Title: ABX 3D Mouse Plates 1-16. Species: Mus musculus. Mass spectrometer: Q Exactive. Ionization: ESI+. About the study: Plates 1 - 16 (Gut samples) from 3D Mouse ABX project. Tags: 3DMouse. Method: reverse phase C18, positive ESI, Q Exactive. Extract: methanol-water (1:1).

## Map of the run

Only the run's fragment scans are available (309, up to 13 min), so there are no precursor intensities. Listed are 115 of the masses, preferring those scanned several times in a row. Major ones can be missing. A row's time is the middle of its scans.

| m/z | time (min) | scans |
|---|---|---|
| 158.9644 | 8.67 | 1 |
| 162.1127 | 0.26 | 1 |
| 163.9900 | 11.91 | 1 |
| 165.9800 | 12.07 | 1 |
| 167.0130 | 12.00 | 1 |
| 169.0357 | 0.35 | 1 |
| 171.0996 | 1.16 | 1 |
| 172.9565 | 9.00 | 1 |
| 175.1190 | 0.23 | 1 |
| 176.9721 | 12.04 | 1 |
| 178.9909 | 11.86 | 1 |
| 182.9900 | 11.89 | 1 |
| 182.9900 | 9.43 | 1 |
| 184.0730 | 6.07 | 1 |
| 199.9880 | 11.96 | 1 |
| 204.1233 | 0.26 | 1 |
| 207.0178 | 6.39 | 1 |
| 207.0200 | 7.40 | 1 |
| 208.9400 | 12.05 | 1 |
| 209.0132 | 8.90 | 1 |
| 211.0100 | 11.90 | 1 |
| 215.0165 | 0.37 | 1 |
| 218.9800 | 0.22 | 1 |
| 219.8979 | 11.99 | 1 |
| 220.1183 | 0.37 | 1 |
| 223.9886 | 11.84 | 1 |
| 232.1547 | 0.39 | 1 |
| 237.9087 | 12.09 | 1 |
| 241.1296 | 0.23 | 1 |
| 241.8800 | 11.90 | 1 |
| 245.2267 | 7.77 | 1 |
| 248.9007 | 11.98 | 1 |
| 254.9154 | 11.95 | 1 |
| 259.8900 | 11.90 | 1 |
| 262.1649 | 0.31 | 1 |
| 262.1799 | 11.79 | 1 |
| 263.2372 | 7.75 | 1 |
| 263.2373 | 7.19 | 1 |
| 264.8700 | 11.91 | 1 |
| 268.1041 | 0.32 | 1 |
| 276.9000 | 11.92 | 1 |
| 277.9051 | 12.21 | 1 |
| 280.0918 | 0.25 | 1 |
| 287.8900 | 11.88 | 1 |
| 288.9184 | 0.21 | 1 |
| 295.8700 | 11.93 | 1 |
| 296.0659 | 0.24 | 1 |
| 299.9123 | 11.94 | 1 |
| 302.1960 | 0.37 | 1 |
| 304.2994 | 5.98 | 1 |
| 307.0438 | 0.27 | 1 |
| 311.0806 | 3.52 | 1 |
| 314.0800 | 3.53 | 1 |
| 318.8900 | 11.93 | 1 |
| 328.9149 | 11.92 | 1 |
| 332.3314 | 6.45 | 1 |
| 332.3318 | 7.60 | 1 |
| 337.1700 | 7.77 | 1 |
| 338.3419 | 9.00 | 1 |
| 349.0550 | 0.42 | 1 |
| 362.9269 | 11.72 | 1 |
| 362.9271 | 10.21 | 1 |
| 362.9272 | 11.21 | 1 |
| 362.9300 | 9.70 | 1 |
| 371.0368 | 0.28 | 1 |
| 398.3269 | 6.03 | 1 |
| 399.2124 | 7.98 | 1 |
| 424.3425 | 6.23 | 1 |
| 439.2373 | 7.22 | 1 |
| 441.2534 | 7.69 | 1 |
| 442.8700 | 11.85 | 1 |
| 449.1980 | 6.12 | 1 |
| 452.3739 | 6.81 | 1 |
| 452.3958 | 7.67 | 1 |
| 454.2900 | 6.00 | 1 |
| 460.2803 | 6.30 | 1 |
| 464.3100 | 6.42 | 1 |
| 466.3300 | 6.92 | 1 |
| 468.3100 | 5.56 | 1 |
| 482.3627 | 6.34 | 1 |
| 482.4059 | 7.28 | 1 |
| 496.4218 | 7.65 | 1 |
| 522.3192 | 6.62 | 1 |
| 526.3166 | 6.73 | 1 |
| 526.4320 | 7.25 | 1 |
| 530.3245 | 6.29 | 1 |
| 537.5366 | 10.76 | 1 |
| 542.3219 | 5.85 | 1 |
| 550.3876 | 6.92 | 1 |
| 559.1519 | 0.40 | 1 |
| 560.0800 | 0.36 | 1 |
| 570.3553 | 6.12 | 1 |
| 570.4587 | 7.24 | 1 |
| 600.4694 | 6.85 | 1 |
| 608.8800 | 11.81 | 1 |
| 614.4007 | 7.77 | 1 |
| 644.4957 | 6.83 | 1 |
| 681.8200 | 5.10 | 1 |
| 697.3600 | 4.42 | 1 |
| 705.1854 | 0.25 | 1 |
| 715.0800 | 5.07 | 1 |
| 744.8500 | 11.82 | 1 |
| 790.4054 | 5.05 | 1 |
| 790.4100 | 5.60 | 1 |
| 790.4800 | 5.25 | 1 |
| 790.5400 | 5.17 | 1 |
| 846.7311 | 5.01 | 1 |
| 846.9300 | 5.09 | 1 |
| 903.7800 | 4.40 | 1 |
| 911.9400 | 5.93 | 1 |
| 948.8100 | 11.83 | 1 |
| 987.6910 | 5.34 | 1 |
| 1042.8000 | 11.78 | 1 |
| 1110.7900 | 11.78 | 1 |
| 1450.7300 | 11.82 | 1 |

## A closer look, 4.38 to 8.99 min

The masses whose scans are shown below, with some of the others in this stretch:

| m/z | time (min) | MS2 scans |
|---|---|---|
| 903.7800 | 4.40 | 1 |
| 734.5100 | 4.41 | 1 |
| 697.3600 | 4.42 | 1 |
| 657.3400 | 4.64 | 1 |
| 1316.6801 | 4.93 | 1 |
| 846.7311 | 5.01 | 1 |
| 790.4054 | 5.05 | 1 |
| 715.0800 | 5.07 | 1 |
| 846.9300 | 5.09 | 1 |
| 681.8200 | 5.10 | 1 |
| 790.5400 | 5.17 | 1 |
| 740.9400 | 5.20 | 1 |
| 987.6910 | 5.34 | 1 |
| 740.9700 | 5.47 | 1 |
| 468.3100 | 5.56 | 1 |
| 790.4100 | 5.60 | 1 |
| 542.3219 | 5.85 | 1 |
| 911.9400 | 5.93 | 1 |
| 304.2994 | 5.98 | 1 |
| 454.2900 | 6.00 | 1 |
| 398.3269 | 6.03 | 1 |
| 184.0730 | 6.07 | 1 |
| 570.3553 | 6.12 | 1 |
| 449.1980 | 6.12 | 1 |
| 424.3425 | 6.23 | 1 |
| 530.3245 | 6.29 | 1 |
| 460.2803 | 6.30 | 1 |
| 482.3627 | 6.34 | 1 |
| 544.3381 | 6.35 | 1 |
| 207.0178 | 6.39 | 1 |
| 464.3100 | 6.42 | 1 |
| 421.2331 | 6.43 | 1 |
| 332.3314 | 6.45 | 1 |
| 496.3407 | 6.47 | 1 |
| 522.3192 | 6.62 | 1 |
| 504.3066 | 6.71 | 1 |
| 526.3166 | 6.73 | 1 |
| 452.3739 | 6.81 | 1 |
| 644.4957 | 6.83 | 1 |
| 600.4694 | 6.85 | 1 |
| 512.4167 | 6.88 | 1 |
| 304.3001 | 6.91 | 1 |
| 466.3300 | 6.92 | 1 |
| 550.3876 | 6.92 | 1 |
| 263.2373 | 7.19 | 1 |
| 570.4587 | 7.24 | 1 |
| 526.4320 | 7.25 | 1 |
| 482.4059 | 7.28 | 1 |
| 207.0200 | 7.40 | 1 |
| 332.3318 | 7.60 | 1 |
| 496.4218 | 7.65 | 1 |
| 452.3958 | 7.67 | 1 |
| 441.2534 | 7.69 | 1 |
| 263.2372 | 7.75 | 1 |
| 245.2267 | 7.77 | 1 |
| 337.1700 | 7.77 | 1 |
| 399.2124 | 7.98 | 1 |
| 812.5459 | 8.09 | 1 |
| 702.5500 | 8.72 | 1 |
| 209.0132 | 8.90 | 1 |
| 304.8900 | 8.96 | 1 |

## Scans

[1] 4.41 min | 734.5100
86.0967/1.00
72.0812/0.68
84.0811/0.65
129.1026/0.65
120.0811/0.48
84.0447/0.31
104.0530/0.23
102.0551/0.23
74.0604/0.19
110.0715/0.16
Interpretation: Low-mass fragments fit 129.1026 C6H13N2O+, 120.0811 C8H10N+, 110.0715 C5H8N3+, 102.0551 C4H8NO2+, 86.0967 C5H12N+, 84.0811 C5H10N+, 84.0447 C4H6NO+, 74.0604 C3H8NO+, 72.0812 C4H10N+. Commonly read as 120.0811 (phenylalanine immonium), 110.0715 (histidine immonium), 86.0967 (leucine or isoleucine immonium), though other structures fit.

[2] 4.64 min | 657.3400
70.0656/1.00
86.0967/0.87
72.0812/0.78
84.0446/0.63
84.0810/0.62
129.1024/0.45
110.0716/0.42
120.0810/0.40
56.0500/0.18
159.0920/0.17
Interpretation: Low-mass fragments fit 159.0920 C10H11N2+, 129.1024 C6H13N2O+, 120.0810 C8H10N+, 110.0716 C5H8N3+, 86.0967 C5H12N+, 84.0810 C5H10N+, 84.0446 C4H6NO+, 72.0812 C4H10N+, 70.0656 C4H8N+, 56.0500 C3H6N+. Commonly read as 159.0920 (tryptophan immonium), 120.0810 (phenylalanine immonium), 110.0716 (histidine immonium), though other structures fit.

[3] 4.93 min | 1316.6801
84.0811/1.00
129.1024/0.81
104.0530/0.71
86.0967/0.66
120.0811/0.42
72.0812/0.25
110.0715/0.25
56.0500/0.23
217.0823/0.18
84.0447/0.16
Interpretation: Low-mass fragments fit 129.1024 C6H13N2O+, 120.0811 C8H10N+, 110.0715 C5H8N3+, 86.0967 C5H12N+, 84.0811 C5H10N+, 84.0447 C4H6NO+, 72.0812 C4H10N+, 56.0500 C3H6N+. Commonly read as 120.0811 (phenylalanine immonium), 110.0715 (histidine immonium), 86.0967 (leucine or isoleucine immonium), though other structures fit.

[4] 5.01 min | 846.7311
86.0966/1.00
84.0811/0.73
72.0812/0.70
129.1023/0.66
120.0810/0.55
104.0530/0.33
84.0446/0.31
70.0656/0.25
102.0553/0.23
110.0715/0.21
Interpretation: Low-mass fragments fit 129.1023 C6H13N2O+, 120.0810 C8H10N+, 110.0715 C5H8N3+, 102.0553 C4H8NO2+, 86.0966 C5H12N+, 84.0811 C5H10N+, 84.0446 C4H6NO+, 72.0812 C4H10N+, 70.0656 C4H8N+. Commonly read as 120.0810 (phenylalanine immonium), 110.0715 (histidine immonium), 86.0966 (leucine or isoleucine immonium), though other structures fit.

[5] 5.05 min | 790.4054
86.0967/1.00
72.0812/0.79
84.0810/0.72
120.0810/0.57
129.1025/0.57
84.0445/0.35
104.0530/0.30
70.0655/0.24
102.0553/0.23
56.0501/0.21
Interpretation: Low-mass fragments fit 129.1025 C6H13N2O+, 120.0810 C8H10N+, 102.0553 C4H8NO2+, 86.0967 C5H12N+, 84.0810 C5H10N+, 84.0445 C4H6NO+, 72.0812 C4H10N+, 70.0655 C4H8N+, 56.0501 C3H6N+. Commonly read as 120.0810 (phenylalanine immonium), 86.0967 (leucine or isoleucine immonium), 84.0810 (lysine or pipecolate immonium), though other structures fit.

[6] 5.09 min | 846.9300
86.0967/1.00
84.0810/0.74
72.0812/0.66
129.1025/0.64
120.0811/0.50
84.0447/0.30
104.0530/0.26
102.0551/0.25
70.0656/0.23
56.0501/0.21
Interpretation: Low-mass fragments fit 129.1025 C6H13N2O+, 120.0811 C8H10N+, 102.0551 C4H8NO2+, 86.0967 C5H12N+, 84.0810 C5H10N+, 84.0447 C4H6NO+, 72.0812 C4H10N+, 70.0656 C4H8N+, 56.0501 C3H6N+. Commonly read as 120.0811 (phenylalanine immonium), 86.0967 (leucine or isoleucine immonium), 84.0810 (lysine or pipecolate immonium), though other structures fit.

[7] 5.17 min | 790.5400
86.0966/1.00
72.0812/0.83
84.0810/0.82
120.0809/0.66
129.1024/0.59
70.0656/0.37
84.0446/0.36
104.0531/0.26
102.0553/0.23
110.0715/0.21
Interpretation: Low-mass fragments fit 129.1024 C6H13N2O+, 120.0809 C8H10N+, 110.0715 C5H8N3+, 102.0553 C4H8NO2+, 86.0966 C5H12N+, 84.0810 C5H10N+, 84.0446 C4H6NO+, 72.0812 C4H10N+, 70.0656 C4H8N+. Commonly read as 120.0809 (phenylalanine immonium), 110.0715 (histidine immonium), 86.0966 (leucine or isoleucine immonium), though other structures fit.

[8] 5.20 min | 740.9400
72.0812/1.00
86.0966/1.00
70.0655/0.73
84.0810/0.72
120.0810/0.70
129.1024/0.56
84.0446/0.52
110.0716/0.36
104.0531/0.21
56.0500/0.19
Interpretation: Low-mass fragments fit 129.1024 C6H13N2O+, 120.0810 C8H10N+, 110.0716 C5H8N3+, 86.0966 C5H12N+, 84.0810 C5H10N+, 84.0446 C4H6NO+, 72.0812 C4H10N+, 70.0655 C4H8N+, 56.0500 C3H6N+. Commonly read as 120.0810 (phenylalanine immonium), 110.0716 (histidine immonium), 86.0966 (leucine or isoleucine immonium), though other structures fit.

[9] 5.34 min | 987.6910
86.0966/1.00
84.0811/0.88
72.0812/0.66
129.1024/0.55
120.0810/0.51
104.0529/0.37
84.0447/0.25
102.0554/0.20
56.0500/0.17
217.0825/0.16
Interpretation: C56H95N2O12+; most likely C28H47NO6 as [2M+H]+. No structure assigned. This ion alone may not settle the call.
Peak formulas, by exact mass: 56.0500: C3H6N+ | 72.0812: C4H10N+ | 84.0447: C4H6NO+ | 84.0811: C5H10N+ | 86.0966: C5H12N+ | 102.0554: C4H8NO2+ | 120.0810: C8H10N+ | 129.1024: C6H13N2O+ | 217.0825: C8H13N2O5+

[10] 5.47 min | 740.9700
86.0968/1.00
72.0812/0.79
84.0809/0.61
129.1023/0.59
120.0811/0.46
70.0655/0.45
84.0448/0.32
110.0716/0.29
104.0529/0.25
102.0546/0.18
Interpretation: Low-mass fragments fit 120.0811 C8H10N+, 110.0716 C5H8N3+, 102.0546 C4H8NO2+, 86.0968 C5H12N+, 84.0809 C5H10N+, 84.0448 C4H6NO+, 72.0812 C4H10N+, 70.0655 C4H8N+. Commonly read as 120.0811 (phenylalanine immonium), 110.0716 (histidine immonium), 86.0968 (leucine or isoleucine immonium), though other structures fit.

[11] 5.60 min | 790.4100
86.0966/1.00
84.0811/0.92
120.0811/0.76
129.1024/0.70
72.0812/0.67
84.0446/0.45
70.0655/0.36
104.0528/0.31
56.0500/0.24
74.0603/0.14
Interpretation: Low-mass fragments fit 129.1024 C6H13N2O+, 120.0811 C8H10N+, 86.0966 C5H12N+, 84.0811 C5H10N+, 84.0446 C4H6NO+, 74.0603 C3H8NO+, 72.0812 C4H10N+, 70.0655 C4H8N+, 56.0500 C3H6N+. Commonly read as 120.0811 (phenylalanine immonium), 86.0966 (leucine or isoleucine immonium), 84.0811 (lysine or pipecolate immonium), though other structures fit.

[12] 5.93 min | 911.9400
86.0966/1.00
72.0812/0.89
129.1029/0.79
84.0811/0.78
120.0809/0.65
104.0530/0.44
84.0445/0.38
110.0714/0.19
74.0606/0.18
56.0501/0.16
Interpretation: Low-mass fragments fit 129.1029 C6H13N2O+, 120.0809 C8H10N+, 110.0714 C5H8N3+, 86.0966 C5H12N+, 84.0811 C5H10N+, 84.0445 C4H6NO+, 74.0606 C3H8NO+, 72.0812 C4H10N+, 56.0501 C3H6N+. Commonly read as 120.0809 (phenylalanine immonium), 110.0714 (histidine immonium), 86.0966 (leucine or isoleucine immonium), though other structures fit.

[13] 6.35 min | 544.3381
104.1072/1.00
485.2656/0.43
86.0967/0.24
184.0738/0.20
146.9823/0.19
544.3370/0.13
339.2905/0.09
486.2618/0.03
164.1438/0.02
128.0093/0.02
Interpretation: [M+Na]+ of LPC 18:1, C26H52NO7P; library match, given at the level the spectrum supports. (lysophosphatidylcholine).
Peak formulas, by exact mass: 86.0967: C5H12N+ | 104.1072: C5H14NO+ | 146.9823: C2H5NaO4P+ | 339.2905: C21H39O3+ | 544.3370: precursor

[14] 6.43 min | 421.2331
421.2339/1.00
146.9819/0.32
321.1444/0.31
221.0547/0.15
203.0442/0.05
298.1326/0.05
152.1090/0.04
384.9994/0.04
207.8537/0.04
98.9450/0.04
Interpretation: C18H39NaO7P+; most likely C18H39O7P as [M+Na]+. No structure assigned. Class: Organic phosphoric acids and derivatives.
Peak formulas, by exact mass: 146.9819: C2H5NaO4P+ | 203.0442: C6H13NaO4P+ | 221.0547: C6H15NaO5P+ | 321.1444: C12H27NaO6P+ | 421.2339: precursor
Ranked candidates for C18H39O7P [M+Na]+: Tri(butoxyethyl)phosphate, CCCCOCCOP(=O)(OCCOCCCC)OCCOCCCC, p=17% | something else, p=83%

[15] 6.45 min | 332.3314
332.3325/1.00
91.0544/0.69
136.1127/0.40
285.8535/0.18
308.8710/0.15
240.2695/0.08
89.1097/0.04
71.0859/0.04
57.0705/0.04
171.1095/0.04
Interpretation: The ion is C23H42N+. Class: Benzene and substituted derivatives.
Peak formulas, by exact mass: 57.0705: C4H9+ | 71.0859: C5H11+ | 91.0544: C7H7+ | 136.1127: C9H14N+ | 240.2695: C16H34N+ | 332.3325: precursor
Ranked candidates for C23H42N [M]+: benzyl-dimethyl-tetradecan-2-ylazanium, CCCCCCCCCCCCC(C)[N+](C)(C)Cc1ccccc1, p=20% | Benzyl-dimethyl-tetradecylammonium, CCCCCCCCCCCCCC[N+](C)(C)Cc1ccccc1, p=14% | something else, p=66%

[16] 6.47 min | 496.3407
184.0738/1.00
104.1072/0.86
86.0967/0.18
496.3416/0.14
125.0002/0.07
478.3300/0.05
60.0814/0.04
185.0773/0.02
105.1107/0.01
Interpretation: Level 3: LPC 16:0 | C24H50NO7P | [M+H]+.
Peak formulas, by exact mass: 60.0814: C3H10N+ | 86.0967: C5H12N+ | 104.1072: C5H14NO+ | 125.0002: C2H6O4P+ | 184.0738: C5H15NO4P+ | 478.3300: C24H49NO6P+ | 496.3416: precursor

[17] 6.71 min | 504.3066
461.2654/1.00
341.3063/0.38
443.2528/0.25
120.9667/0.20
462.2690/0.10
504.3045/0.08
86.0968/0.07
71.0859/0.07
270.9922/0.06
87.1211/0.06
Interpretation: Lipid LPE 18:0 (C23H48NO7P, [M+Na]+); chains and positions are not fixed.
Peak formulas, by exact mass: 71.0859: C5H11+ | 86.0968: C5H12N+ | 341.3063: C21H41O3+ | 443.2528: C21H41NaO6P+ | 461.2654: C21H43NaO7P+ | 504.3045: precursor

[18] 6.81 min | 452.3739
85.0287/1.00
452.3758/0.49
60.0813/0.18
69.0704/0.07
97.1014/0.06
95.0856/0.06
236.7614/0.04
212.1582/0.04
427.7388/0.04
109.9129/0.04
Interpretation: The ion is C27H50NO4+. Class: Fatty Acyls.
Peak formulas, by exact mass: 60.0813: C3H10N+ | 69.0704: C5H9+ | 85.0287: C4H5O2+ | 95.0856: C7H11+ | 97.1014: C7H13+ | 452.3758: precursor

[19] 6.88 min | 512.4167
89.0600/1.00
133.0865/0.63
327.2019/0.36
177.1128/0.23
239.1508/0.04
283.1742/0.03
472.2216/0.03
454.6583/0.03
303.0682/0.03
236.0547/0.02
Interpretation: C26H58NO8+; most likely C26H54O8 as [M+NH4]+. No structure assigned. Class: Organooxygen compounds.
Peak formulas, by exact mass: 89.0600: C4H9O2+ | 133.0865: C6H13O3+ | 177.1128: C8H17O4+ | 327.2019: C14H31O8+

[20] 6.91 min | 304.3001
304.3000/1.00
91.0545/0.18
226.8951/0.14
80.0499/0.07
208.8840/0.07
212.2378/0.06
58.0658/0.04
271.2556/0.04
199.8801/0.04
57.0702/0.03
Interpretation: Benzododecinium, CCCCCCCCCCCC[N+](C)(C)Cc1ccccc1 or a close isomer (C21H38N, [M]+). Class: Benzene and substituted derivatives.
Peak formulas, by exact mass: 57.0702: C4H9+ | 58.0658: C3H8N+ | 80.0499: C5H6N+ | 91.0545: C7H7+ | 212.2378: C14H30N+ | 304.3000: precursor
Ranked candidates for C21H38N [M]+: Benzododecinium, CCCCCCCCCCCC[N+](C)(C)Cc1ccccc1, p=47% | something else, p=53%

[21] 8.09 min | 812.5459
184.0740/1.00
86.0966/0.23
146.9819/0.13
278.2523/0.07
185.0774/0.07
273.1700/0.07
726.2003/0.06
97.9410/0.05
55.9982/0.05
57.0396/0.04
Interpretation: The ion is C44H79NO10P+. Class: Glycerophospholipids. This scan alone may not settle the call.
Peak formulas, by exact mass: 86.0966: C5H12N+ | 184.0740: C5H15NO4P+ | 273.1700: C14H25O5+

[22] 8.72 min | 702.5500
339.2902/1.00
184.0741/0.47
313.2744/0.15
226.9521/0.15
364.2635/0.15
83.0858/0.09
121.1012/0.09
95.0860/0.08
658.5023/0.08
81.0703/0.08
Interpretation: Tentative formulas, best first: C37H77NNaO9+ 0.26. Low-mass fragments fit 121.1012 C9H13+, 95.0860 C7H11+, 83.0858 C6H11+, 81.0703 C6H9+.

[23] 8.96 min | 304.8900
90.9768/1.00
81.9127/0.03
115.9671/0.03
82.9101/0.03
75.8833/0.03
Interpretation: Likely inorganic or metal-containing ion.

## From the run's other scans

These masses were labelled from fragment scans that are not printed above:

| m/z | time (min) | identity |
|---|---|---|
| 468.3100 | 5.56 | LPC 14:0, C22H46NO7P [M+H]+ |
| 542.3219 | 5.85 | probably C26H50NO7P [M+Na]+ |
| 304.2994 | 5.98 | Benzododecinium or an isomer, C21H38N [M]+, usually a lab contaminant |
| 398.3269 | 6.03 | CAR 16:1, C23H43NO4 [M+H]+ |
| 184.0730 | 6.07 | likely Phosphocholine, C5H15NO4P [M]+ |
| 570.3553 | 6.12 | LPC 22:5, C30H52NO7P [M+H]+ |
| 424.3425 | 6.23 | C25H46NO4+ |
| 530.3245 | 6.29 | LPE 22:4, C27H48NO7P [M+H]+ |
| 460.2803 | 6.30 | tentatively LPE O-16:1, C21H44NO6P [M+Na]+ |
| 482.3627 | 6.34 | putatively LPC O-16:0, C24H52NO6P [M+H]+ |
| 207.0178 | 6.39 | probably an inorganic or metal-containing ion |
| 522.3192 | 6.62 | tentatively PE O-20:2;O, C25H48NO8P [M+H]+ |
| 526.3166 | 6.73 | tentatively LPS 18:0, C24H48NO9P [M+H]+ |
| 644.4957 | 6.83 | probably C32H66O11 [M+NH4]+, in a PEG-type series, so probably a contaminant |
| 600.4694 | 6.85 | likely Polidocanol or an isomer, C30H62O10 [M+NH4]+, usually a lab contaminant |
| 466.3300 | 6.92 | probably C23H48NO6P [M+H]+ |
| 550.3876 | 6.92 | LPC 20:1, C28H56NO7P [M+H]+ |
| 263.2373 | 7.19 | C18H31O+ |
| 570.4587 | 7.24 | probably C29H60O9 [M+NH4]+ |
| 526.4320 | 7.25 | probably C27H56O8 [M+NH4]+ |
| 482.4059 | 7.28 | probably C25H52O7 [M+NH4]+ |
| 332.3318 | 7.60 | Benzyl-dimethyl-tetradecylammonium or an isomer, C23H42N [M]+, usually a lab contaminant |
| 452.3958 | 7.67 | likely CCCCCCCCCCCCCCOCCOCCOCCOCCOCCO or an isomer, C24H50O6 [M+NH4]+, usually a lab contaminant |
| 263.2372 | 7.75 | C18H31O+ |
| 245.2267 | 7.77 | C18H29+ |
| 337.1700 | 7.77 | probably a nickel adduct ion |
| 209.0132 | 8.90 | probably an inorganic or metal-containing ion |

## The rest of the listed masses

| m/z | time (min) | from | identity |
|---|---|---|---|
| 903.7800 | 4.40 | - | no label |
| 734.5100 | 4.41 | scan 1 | no label |
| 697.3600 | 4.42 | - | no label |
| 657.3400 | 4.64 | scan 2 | no label |
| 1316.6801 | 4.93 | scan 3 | no label |
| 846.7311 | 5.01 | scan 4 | no label |
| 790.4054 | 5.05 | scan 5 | no label |
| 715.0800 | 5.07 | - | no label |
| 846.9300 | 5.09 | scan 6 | no label |
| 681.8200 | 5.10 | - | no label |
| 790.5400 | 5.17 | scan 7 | no label |
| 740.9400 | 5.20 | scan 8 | no label |
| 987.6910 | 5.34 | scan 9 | probably C28H47NO6 [2M+H]+ |
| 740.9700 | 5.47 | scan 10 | no label |
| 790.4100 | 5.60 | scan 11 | no label |
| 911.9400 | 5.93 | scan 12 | no label |
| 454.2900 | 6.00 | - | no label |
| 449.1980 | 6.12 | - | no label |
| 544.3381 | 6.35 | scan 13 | putatively LPC 18:1, C26H52NO7P [M+Na]+ |
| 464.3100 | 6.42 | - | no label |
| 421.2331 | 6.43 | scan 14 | probably C18H39O7P [M+Na]+ |
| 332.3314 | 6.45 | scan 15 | C23H42N+ |
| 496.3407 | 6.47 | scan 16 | LPC 16:0, C24H50NO7P [M+H]+ |
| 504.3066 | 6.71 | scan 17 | LPE 18:0, C23H48NO7P [M+Na]+ |
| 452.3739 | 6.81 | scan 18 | C27H50NO4+ |
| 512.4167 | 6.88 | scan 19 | probably C26H54O8 [M+NH4]+, in a PEG-type series, so probably a contaminant |
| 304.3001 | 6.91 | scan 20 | Benzododecinium or an isomer, C21H38N [M]+, usually a lab contaminant |
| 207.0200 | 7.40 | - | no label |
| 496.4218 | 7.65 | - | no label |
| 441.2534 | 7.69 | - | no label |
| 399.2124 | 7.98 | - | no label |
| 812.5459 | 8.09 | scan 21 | probably C44H79NO10P+ |
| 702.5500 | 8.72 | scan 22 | no label |
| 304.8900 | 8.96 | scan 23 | probably an inorganic or metal-containing ion |